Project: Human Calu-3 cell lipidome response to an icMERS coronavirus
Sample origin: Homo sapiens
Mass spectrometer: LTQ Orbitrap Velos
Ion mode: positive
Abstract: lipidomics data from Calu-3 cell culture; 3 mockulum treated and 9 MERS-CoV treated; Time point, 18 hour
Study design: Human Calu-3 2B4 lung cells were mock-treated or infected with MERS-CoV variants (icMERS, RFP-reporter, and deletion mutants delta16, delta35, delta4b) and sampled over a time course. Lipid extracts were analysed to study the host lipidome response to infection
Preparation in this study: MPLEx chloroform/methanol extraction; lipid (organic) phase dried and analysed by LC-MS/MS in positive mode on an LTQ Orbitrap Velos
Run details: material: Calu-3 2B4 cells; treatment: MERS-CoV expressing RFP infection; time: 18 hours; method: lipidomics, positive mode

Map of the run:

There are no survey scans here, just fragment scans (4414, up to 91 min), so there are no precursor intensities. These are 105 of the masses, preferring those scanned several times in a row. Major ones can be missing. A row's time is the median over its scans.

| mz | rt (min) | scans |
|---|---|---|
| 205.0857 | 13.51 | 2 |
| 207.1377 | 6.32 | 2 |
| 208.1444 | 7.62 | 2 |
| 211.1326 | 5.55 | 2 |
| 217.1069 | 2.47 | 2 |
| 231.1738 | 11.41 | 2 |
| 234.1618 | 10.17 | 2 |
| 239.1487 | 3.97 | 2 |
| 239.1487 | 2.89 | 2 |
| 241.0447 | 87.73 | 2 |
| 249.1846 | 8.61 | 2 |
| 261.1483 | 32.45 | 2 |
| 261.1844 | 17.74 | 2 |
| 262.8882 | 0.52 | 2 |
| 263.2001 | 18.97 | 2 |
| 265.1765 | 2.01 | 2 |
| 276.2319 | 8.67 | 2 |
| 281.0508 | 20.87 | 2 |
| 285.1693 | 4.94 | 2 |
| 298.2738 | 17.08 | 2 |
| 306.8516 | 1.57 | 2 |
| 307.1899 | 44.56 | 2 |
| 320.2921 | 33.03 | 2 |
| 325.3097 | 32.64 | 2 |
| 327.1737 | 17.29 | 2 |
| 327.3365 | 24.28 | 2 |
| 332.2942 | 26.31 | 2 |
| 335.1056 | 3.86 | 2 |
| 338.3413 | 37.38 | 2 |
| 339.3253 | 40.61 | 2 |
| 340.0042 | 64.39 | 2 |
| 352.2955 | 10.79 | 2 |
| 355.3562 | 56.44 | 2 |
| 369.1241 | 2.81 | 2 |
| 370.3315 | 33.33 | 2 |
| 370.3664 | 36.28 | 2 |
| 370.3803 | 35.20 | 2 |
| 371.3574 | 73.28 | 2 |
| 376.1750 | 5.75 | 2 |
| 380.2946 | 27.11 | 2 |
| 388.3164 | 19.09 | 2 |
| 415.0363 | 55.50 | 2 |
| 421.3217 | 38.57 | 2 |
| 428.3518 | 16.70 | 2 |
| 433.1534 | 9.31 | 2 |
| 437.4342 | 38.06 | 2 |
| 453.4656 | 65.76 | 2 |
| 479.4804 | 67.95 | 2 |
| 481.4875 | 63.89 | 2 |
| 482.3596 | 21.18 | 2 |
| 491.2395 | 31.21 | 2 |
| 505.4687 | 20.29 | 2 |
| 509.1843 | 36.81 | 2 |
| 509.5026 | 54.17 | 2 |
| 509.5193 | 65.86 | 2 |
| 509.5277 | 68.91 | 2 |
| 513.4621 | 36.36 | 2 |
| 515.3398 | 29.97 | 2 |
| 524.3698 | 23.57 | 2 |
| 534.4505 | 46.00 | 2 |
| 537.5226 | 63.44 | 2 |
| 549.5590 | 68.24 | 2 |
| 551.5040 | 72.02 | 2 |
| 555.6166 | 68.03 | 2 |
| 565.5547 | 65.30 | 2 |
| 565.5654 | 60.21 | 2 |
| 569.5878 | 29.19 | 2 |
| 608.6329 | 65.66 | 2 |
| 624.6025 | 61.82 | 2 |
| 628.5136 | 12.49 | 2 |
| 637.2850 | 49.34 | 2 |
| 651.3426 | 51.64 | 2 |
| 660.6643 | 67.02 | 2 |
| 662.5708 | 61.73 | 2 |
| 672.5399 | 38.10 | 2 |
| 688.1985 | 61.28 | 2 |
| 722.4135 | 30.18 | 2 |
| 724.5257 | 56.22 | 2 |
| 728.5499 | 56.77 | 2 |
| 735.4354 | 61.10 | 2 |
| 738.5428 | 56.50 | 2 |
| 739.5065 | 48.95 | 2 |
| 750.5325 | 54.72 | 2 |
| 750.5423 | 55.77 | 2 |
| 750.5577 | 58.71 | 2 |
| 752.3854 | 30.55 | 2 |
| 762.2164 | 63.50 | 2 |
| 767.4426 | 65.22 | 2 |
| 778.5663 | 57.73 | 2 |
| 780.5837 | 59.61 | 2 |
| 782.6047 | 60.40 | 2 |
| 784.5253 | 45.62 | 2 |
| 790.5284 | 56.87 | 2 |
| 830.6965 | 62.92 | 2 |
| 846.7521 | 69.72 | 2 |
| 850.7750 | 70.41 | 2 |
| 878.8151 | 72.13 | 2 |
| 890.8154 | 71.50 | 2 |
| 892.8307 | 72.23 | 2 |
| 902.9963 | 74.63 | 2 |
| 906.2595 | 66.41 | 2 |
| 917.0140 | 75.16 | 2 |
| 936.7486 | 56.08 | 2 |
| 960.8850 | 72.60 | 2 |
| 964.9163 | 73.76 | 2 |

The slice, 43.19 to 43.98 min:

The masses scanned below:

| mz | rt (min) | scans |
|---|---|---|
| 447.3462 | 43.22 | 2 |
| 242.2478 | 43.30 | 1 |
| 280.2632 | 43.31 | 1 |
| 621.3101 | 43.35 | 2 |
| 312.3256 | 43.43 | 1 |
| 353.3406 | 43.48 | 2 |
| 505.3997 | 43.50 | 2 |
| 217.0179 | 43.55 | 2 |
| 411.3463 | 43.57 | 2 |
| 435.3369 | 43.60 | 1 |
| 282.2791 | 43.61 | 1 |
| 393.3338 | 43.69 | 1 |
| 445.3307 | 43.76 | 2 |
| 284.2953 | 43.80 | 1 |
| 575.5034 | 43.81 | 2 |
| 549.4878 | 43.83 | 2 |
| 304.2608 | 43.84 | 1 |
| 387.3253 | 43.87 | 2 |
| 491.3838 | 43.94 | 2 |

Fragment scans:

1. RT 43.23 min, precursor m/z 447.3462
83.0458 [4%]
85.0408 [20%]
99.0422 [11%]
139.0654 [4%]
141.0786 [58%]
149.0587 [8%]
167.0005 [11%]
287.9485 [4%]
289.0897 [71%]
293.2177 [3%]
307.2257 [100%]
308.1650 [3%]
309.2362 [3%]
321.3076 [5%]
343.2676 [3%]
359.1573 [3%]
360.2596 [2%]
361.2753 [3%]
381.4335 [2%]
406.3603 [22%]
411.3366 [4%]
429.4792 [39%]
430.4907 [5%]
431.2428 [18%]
Tentative composition C28H47O4+. Some main peaks are unassigned, so the spectrum may be mixed.

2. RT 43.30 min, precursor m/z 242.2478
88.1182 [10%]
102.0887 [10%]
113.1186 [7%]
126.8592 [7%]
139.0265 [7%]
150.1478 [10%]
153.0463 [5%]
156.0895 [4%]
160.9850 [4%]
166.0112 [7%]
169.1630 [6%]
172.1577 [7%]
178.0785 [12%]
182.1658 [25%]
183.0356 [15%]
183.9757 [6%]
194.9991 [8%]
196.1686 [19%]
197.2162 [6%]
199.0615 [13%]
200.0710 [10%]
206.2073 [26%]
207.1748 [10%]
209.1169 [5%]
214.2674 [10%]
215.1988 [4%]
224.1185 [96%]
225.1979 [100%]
Tentative composition C15H32NO+. This scan alone may not settle the call.

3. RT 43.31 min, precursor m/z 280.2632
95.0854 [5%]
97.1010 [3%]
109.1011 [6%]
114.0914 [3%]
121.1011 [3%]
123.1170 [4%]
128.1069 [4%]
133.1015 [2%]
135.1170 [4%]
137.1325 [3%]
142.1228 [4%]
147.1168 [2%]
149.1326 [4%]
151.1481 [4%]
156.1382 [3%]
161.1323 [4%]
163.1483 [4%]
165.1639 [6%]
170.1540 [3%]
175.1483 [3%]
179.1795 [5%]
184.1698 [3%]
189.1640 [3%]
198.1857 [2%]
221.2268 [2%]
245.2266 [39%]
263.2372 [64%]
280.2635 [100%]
The ion is C18H34NO+. Class: Fatty Acyls.
Peaks: 280.2635 C18H34NO+ precursor; 263.2372 C18H31O+ (loss of NH3); 245.2266 C18H29+ (loss of H2O + NH3); 184.1698 C11H22NO+ (loss of C7H12); 179.1795 C13H23+; 170.1540 C10H20NO+; 165.1639 C12H21+; 163.1483 C12H19+; 156.1382 C9H18NO+; 151.1481 C11H19+; 149.1326 C11H17+; 142.1228 C8H16NO+; 137.1325 C10H17+; 135.1170 C10H15+; 128.1069 C7H14NO+; 123.1170 C9H15+; 121.1011 C9H13+; 114.0914 C6H12NO+; 109.1011 C8H13+; 97.1010 C7H13+; 95.0854 C7H11+

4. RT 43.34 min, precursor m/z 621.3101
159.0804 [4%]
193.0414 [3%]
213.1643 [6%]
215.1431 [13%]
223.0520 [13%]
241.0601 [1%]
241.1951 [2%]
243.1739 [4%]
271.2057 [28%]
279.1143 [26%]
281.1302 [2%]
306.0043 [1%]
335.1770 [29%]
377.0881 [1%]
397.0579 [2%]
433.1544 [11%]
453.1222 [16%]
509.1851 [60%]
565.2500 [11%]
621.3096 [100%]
Likely formula C33H50O7P2 ([M+H]+, ion C33H51O7P2+). Class: Benzene and substituted derivatives.
Peaks: 621.3096 C33H51O7P2+ precursor; 565.2500 C29H43O7P2+ (loss of C4H8); 509.1851 C25H35O7P2+; 453.1222 C21H27O7P2+; 433.1544 C19H31O7P2+; 335.1770 C19H28O3P+; 279.1143 C15H20O3P+; 271.2057 C19H27O+; 243.1739 C17H23O+; 223.0520 C11H12O3P+; 215.1431 C15H19O+; 213.1643 C16H21+; 159.0804 C11H11O+

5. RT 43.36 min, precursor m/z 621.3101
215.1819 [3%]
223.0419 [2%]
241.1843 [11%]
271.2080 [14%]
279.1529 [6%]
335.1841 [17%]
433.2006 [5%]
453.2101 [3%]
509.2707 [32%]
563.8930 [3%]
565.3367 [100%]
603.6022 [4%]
The ion is C33H51O7P2+. This scan alone may not settle the call. Some main peaks are unassigned, so the spectrum may be mixed.

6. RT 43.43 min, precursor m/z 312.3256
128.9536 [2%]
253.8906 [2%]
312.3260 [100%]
Tentative composition C20H42NO+. This scan alone may not settle the call.

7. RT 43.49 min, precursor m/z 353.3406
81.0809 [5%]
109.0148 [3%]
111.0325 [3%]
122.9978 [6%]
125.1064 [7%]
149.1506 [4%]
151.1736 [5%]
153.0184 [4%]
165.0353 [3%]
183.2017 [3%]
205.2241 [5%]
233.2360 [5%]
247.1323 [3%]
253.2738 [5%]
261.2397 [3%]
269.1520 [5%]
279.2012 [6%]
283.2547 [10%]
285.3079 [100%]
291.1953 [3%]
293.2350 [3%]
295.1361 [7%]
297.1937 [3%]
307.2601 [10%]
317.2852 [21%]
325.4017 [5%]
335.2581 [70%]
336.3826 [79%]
Tentative composition C23H45O2+. This scan alone may not settle the call. Some main peaks are unassigned, so the spectrum may be mixed.

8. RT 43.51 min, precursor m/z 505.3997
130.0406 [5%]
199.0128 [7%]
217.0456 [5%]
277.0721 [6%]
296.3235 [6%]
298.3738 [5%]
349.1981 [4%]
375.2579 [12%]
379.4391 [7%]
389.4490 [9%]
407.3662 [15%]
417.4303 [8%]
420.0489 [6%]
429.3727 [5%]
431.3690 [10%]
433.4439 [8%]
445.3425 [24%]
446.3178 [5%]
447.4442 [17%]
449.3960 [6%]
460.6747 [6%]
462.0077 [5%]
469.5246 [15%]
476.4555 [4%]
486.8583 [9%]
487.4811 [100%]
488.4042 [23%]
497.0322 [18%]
Tentative composition C30H53N2O4+. This scan alone may not settle the call.

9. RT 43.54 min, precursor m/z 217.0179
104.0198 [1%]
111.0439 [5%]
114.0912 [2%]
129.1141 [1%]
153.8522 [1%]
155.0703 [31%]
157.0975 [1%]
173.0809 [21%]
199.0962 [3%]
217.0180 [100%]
Small ions: 111.0439 C6H7O2+. No formula scored well. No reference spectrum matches.

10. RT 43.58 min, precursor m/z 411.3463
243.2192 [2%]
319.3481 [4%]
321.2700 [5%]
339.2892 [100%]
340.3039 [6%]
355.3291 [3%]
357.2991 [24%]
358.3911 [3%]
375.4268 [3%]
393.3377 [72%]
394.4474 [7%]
The ion is C25H47O4+.
Peaks: 393.3377 C25H45O3+ (loss of H2O); 357.2991 C21H41O4+ (loss of C4H6); 339.2892 C21H39O3+ (loss of C4H8O)

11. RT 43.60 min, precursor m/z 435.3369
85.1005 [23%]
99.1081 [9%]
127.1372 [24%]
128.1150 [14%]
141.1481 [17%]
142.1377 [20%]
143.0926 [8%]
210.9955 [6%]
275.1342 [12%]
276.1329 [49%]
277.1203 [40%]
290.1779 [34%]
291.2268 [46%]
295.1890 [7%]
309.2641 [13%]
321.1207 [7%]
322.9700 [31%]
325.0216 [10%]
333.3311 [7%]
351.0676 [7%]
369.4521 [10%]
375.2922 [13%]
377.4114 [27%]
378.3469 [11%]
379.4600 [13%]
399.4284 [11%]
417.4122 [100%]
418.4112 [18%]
Small ions: 143.0926 C5H11N4O+, 85.1005 C6H13+. No formula scored well. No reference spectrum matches.

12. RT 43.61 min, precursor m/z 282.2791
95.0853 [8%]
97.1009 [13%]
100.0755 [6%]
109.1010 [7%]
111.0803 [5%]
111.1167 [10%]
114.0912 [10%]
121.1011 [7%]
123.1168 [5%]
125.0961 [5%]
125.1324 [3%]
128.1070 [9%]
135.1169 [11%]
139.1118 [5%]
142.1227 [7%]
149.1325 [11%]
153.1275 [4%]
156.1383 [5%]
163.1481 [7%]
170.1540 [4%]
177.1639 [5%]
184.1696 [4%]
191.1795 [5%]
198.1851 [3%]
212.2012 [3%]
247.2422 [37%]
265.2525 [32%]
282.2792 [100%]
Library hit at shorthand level: FA 18:1 amide | C18H35NO | [M+H]+. Class: fatty acid amide.
Peaks: 282.2792 C18H36NO+ precursor; 265.2525 C18H33O+ (loss of NH3); 247.2422 C18H31+ (loss of H2O + NH3); 212.2012 C13H26NO+ (loss of C5H10); 198.1851 C12H24NO+ (loss of C6H12); 184.1696 C11H22NO+ (loss of C7H14); 170.1540 C10H20NO+; 156.1383 C9H18NO+; 153.1275 C10H17O+; 149.1325 C11H17+; 142.1227 C8H16NO+; 139.1118 C9H15O+; 135.1169 C10H15+; 128.1070 C7H14NO+; 125.1324 C9H17+; 125.0961 C8H13O+; 123.1168 C9H15+; 121.1011 C9H13+; 114.0912 C6H12NO+; 111.1167 C8H15+; 111.0803 C7H11O+; 109.1010 C8H13+; 100.0755 C5H10NO+; 97.1009 C7H13+; 95.0853 C7H11+

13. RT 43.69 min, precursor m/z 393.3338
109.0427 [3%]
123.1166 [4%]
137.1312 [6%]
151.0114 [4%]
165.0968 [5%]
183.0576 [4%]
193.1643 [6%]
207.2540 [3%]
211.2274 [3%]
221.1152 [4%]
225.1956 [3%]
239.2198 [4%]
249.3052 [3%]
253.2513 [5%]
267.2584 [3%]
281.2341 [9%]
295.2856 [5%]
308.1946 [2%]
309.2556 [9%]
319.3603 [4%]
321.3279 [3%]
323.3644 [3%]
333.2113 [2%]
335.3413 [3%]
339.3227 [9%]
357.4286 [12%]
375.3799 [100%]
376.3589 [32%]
Tentative composition C25H45O3+. This scan alone may not settle the call.

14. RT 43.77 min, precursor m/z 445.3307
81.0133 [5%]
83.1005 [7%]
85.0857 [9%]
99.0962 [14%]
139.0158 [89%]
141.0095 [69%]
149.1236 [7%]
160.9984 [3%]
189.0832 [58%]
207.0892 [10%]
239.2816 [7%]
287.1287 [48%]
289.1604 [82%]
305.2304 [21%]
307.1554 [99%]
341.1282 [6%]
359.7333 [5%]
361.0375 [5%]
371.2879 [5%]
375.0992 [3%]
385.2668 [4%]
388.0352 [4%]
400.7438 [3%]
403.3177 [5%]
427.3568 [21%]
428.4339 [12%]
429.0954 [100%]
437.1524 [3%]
Tentative composition C28H45O4+. This scan alone may not settle the call. Some main peaks are unassigned, so the spectrum may be mixed.

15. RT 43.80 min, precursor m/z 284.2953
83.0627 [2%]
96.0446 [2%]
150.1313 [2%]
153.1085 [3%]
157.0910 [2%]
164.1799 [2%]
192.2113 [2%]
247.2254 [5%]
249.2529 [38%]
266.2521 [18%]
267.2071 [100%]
Tentative composition C18H38NO+. This scan alone may not settle the call. Some main peaks are unassigned, so the spectrum may be mixed.

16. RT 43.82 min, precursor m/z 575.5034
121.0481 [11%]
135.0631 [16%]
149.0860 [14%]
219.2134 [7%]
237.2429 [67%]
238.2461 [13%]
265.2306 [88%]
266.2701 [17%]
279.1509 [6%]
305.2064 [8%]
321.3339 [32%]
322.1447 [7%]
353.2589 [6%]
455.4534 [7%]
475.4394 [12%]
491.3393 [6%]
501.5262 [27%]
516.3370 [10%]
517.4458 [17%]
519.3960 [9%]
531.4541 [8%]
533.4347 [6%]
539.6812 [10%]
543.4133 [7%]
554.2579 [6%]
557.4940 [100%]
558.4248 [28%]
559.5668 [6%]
Tentative composition C37H67O4+.

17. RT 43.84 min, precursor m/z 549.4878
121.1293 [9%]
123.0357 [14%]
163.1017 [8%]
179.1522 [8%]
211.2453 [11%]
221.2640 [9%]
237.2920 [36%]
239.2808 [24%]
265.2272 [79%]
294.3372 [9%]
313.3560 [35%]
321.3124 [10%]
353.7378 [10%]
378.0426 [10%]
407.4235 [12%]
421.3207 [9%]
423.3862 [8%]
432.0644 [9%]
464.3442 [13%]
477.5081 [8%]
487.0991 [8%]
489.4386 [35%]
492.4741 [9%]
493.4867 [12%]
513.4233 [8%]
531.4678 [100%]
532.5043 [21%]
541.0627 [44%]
The ion is C35H65O4+. This scan alone may not settle the call.

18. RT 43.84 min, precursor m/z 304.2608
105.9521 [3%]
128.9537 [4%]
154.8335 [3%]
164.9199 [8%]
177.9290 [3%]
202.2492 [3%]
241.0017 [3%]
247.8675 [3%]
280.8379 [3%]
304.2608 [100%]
The ion is C18H35NNaO+. Another ion of the same compound would help confirm this.

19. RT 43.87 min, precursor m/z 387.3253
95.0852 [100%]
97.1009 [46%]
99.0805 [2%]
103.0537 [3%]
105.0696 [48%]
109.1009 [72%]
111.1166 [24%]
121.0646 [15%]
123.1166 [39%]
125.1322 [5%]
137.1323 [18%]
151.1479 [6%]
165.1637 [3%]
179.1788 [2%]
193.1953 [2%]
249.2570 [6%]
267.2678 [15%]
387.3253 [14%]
The ion is C26H43O2+.
Peaks: 387.3253 C26H43O2+ precursor; 267.2678 C18H35O+; 249.2570 C18H33+; 151.1479 C11H19+; 137.1323 C10H17+; 125.1322 C9H17+; 123.1166 C9H15+; 121.0646 C8H9O+; 111.1166 C8H15+; 109.1009 C8H13+; 105.0696 C8H9+; 97.1009 C7H13+; 95.0852 C7H11+

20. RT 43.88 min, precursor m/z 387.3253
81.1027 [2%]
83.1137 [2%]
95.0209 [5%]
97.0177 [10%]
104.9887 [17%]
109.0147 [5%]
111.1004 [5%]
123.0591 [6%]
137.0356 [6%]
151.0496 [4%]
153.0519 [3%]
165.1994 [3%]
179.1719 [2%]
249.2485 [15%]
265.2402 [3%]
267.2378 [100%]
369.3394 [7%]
The ion is C26H43O2+. This scan alone may not settle the call. Some main peaks are unassigned, so the spectrum may be mixed.

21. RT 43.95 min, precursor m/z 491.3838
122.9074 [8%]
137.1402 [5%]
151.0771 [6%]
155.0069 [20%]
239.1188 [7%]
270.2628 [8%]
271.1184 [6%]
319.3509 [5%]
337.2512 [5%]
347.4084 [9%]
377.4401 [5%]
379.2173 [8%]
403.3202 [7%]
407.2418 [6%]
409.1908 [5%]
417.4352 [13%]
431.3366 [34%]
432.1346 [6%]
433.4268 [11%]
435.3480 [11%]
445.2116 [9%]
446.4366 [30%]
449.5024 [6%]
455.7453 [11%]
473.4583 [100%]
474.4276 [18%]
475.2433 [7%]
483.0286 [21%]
Tentative composition C29H51N2O4+. This scan alone may not settle the call.

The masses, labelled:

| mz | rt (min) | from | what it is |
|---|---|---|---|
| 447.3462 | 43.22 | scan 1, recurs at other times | tentatively C28H47O4+ (the spectrum may be mixed) (perhaps background, or a peak's tail) |
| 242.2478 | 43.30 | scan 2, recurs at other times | tentatively C15H32NO+ (perhaps background, or a peak's tail) |
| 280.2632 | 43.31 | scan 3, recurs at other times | C18H34NO+ (perhaps background, or a peak's tail) |
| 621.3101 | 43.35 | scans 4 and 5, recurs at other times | probably C33H50O7P2 [M+H]+ (perhaps background, or a peak's tail) |
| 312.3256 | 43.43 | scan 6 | tentatively C20H42NO+ |
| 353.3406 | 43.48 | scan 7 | tentatively C23H45O2+ (the spectrum may be mixed) |
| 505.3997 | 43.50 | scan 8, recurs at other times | tentatively C30H53N2O4+ (perhaps background, or a peak's tail) |
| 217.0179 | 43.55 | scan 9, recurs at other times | unknown (perhaps background, or a peak's tail) |
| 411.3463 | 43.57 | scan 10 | C25H47O4+ |
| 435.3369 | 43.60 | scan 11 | unknown |
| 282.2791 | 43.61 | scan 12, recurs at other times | putatively FA 18:1 amide, C18H35NO [M+H]+, usually a lab contaminant (perhaps background, or a peak's tail) |
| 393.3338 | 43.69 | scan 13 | tentatively C25H45O3+ |
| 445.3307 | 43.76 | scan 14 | tentatively C28H45O4+ (the spectrum may be mixed) |
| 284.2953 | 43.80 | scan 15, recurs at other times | tentatively C18H38NO+ (the spectrum may be mixed) (perhaps background, or a peak's tail) |
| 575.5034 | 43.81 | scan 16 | tentatively C37H67O4+ |
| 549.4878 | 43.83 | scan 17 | probably C35H65O4+ |
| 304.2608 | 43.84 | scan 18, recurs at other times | probably C18H35NNaO+ (perhaps background, or a peak's tail) |
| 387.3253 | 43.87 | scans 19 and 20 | C26H43O2+ |
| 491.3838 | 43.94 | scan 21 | tentatively C29H51N2O4+ |